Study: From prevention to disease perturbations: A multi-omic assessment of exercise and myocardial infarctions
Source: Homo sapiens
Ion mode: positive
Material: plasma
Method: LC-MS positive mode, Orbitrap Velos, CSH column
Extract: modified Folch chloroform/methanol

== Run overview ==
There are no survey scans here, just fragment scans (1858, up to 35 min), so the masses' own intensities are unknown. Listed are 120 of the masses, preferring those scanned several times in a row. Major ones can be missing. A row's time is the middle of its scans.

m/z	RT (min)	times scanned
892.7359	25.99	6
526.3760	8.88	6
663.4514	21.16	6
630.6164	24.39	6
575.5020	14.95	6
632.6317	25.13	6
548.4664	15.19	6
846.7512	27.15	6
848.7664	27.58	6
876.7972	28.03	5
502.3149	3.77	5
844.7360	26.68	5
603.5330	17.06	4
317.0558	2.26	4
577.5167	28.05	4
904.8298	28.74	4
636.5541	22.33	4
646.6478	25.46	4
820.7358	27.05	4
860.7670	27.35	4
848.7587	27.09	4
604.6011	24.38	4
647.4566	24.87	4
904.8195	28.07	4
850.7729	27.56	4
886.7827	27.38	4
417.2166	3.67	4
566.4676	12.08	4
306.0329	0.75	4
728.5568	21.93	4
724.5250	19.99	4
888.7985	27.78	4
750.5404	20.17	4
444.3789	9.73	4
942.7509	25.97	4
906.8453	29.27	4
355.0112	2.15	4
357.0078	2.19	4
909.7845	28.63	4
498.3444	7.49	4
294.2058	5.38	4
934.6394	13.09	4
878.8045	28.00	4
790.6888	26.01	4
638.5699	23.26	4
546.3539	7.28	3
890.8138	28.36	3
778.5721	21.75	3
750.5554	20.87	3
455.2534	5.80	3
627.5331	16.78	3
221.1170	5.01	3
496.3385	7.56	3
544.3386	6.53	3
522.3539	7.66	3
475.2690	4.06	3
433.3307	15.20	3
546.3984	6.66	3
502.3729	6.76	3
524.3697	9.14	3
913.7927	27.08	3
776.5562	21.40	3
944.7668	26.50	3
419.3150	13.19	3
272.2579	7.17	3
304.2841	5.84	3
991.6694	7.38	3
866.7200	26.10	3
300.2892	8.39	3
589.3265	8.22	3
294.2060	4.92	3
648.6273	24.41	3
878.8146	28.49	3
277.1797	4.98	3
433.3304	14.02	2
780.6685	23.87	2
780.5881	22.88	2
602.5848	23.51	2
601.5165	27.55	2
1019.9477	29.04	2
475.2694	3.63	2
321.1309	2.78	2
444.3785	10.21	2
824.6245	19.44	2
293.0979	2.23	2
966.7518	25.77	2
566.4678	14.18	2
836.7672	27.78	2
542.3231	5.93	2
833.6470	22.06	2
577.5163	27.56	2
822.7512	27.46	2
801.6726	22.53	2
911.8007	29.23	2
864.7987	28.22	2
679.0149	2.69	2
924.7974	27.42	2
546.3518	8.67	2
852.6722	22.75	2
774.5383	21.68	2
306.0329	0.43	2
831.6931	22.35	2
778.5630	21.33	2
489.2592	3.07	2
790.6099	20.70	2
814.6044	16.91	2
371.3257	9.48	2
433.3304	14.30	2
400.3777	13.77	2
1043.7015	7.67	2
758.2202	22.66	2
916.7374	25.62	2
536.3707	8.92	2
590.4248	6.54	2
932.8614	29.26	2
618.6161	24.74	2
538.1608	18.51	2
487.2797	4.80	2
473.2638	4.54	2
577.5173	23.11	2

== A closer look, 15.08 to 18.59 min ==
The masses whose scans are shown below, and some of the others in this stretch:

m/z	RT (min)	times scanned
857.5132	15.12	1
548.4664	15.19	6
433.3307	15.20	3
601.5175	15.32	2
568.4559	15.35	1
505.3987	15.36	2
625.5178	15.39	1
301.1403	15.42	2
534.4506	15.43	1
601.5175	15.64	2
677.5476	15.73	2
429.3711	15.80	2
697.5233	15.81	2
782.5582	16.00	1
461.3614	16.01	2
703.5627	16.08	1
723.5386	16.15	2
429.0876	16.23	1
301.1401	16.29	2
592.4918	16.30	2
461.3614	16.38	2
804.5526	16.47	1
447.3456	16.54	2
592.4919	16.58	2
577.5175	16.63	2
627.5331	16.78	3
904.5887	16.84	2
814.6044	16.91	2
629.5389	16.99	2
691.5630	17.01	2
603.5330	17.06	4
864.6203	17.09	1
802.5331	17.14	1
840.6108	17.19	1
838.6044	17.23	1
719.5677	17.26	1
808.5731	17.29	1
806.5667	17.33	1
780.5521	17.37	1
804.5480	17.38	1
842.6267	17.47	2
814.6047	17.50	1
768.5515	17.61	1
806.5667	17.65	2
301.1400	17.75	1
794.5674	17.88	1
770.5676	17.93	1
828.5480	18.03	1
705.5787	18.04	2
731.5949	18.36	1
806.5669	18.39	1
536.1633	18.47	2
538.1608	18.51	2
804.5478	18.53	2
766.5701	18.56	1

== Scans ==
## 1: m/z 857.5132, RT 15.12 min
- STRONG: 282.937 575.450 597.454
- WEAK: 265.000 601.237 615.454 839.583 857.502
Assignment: Tentative composition C43H79NaO13P+. This scan alone may not settle the call.
Annotated peaks:
575.450 C32H63O8+
615.454 C36H65NaO4P+

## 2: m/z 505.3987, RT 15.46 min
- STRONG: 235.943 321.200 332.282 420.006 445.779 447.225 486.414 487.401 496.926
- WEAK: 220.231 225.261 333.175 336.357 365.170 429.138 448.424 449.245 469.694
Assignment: Reads as siloxane background ion. This scan alone may not settle the call.

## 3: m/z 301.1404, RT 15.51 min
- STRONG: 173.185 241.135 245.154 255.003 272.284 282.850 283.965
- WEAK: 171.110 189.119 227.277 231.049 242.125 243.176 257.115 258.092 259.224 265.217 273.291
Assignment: Tentative composition C16H22NaO4+. This scan alone may not settle the call.

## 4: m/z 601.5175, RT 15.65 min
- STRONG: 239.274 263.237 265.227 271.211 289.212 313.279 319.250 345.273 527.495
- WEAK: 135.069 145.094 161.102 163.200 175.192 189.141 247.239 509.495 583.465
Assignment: Tentative composition C39H69O4+. Much of the strong signal is not assigned to this ion.

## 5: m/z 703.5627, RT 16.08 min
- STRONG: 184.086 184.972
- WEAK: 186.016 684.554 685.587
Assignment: Tentative formulas, best first: C40H80O7P+ 0.12. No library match.

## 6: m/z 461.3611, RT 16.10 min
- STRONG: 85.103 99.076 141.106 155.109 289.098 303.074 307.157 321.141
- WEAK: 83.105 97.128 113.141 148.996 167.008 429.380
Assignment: Composition C29H49O4+; not identified further. This scan alone may not settle the call. Much of the strong signal is not assigned to this ion.

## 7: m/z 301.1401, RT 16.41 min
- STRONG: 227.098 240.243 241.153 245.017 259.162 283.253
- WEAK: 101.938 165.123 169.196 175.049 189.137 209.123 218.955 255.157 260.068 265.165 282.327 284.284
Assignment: Losses from the precursor: HCl to 265.165. Low-mass fragments fit 165.123 C6H17N2O3+. No formula scored well. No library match.

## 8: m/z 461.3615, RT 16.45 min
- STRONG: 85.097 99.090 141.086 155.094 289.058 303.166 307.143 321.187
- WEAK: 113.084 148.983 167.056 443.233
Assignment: Composition C29H49O4+; not identified further. This scan alone may not settle the call. Much of the strong signal is not assigned to this ion.

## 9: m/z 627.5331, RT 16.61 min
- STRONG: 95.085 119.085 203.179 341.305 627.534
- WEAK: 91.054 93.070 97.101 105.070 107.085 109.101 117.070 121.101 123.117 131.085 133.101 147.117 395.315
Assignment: Tentative composition C41H71O4+.
Annotated peaks:
91.054 C7H7+
93.070 C7H9+
95.085 C7H11+
97.101 C7H13+
105.070 C8H9+
107.085 C8H11+
109.101 C8H13+
117.070 C9H9+
119.085 C9H11+
121.101 C9H13+
123.117 C9H15+
131.085 C10H11+
133.101 C10H13+
147.117 C11H15+
203.179 C15H23+
341.305 C21H41O3+
395.315 C24H43O4+
627.534 C41H71O4+ (precursor)

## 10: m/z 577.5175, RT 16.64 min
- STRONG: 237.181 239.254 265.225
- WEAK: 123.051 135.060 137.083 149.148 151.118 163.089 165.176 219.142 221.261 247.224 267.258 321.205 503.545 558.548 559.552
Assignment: Composition C37H69O4+; not identified further. This scan alone may not settle the call. Much of the strong signal is not assigned to this ion.

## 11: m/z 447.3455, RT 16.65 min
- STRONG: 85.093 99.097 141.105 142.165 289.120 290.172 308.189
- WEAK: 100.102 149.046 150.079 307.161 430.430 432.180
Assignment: Tentative composition C28H47O4+. This scan alone may not settle the call. Much of the strong signal is not assigned to this ion.

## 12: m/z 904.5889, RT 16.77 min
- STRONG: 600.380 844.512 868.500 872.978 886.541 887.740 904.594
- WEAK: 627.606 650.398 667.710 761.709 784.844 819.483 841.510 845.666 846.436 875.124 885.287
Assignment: Tentative composition C47H87NO13P+. Much of the strong signal is not assigned to this ion.

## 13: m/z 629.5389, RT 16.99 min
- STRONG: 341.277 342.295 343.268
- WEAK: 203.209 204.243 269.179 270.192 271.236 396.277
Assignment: Tentative composition C41H71O4+. The selected precursor is its M+2 isotope peak.

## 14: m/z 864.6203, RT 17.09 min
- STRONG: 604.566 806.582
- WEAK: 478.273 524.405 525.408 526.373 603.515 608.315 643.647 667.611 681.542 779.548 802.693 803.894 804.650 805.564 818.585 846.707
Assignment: Tentative composition C46H90NO11S+. This scan alone may not settle the call.
Annotated peaks:
604.566 C39H74NO3+
681.542 C44H73O5+
779.548 C45H79O8S+
806.582 C43H84NO10S+ loss of C3H6O

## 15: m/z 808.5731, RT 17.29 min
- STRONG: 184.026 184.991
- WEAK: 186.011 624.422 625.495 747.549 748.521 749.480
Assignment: Tentative composition C46H81NO8P+. The selected precursor is its M+2 isotope peak.

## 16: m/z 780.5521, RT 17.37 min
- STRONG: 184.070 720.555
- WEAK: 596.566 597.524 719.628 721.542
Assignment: Tentative composition C44H79NO8P+.

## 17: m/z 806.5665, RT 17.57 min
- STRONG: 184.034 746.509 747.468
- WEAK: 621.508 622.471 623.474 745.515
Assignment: Tentative composition C46H81NO8P+.

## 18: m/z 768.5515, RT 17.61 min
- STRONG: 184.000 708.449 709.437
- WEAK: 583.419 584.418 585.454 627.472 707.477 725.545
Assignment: Tentative composition C43H79NO8P+. This scan alone may not settle the call. Much of the strong signal is not assigned to this ion.

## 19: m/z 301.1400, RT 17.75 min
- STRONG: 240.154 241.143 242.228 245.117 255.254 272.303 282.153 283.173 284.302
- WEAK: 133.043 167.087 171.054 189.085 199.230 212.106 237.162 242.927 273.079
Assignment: Tentative composition C16H22NaO4+.

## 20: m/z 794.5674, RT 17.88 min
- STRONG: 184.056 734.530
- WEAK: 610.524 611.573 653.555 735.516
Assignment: Tentative composition C45H81NO8P+. This scan alone may not settle the call. Much of the strong signal is not assigned to this ion.

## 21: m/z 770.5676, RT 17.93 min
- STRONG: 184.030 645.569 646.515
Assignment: Tentative composition C43H81NO8P+.
Annotated peaks:
646.515 C36H73NO6P+

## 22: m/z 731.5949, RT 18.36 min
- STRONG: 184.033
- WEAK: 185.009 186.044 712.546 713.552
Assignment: Tentative composition C41H82N2O6P+. The selected precursor is its M+2 isotope peak.

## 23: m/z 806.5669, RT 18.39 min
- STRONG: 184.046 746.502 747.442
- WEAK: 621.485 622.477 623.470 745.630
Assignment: Tentative composition C46H81NO8P+. This scan alone may not settle the call. Much of the strong signal is not assigned to this ion.

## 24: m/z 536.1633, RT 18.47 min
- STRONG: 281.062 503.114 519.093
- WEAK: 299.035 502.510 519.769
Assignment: Reads as siloxane background ion. This scan alone may not settle the call.

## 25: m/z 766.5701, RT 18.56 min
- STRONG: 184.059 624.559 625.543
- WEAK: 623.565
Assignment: Tentative composition C44H81NO7P+. This scan alone may not settle the call.

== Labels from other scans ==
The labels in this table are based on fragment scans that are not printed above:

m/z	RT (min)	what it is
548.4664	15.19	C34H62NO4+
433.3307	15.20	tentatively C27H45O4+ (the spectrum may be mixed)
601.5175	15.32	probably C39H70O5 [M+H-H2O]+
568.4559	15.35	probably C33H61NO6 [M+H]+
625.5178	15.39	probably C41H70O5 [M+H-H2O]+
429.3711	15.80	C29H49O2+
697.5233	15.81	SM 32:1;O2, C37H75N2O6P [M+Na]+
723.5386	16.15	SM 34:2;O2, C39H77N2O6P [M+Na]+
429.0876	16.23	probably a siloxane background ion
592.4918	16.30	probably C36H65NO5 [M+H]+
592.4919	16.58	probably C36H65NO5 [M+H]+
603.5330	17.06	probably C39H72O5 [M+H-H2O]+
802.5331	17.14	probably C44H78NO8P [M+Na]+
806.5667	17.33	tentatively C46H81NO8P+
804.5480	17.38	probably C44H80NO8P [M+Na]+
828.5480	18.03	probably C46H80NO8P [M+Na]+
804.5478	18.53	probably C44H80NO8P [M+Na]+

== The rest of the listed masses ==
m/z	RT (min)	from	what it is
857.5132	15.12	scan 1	tentatively C43H79NaO13P+
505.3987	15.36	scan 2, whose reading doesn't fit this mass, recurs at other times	unknown (perhaps background, or a peak's tail)
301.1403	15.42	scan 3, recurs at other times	tentatively C16H22NaO4+ (perhaps background, or a peak's tail)
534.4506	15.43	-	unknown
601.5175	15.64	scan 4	tentatively C39H69O4+ (the spectrum may be mixed)
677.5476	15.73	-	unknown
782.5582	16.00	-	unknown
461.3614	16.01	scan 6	probably C29H49O4+ (the spectrum may be mixed)
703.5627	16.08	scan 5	unknown
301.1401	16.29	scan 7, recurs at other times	unknown (perhaps background, or a peak's tail)
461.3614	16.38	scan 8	probably C29H49O4+ (the spectrum may be mixed)
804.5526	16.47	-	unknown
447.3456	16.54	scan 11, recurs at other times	tentatively C28H47O4+ (the spectrum may be mixed) (perhaps background, or a peak's tail)
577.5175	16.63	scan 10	probably C37H69O4+ (the spectrum may be mixed)
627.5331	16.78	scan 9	tentatively C41H71O4+
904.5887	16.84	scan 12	tentatively C47H87NO13P+ (the spectrum may be mixed)
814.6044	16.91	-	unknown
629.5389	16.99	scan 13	perhaps an isotope peak of C41H71O4+
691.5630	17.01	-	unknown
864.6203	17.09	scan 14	tentatively C46H90NO11S+
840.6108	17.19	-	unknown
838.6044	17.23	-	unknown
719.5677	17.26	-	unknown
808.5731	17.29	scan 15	perhaps an isotope peak of C46H81NO8P+
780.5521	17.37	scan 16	tentatively C44H79NO8P+
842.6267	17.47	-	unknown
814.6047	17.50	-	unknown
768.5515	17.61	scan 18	tentatively C43H79NO8P+ (the spectrum may be mixed)
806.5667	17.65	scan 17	tentatively C46H81NO8P+
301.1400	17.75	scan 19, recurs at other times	tentatively C16H22NaO4+ (perhaps background, or a peak's tail)
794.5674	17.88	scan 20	tentatively C45H81NO8P+ (the spectrum may be mixed)
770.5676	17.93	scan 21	tentatively C43H81NO8P+
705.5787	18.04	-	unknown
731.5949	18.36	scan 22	perhaps an isotope peak of C41H82N2O6P+
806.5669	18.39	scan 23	tentatively C46H81NO8P+ (the spectrum may be mixed)
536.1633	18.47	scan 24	probably a siloxane background ion
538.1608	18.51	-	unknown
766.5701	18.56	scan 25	tentatively C44H81NO7P+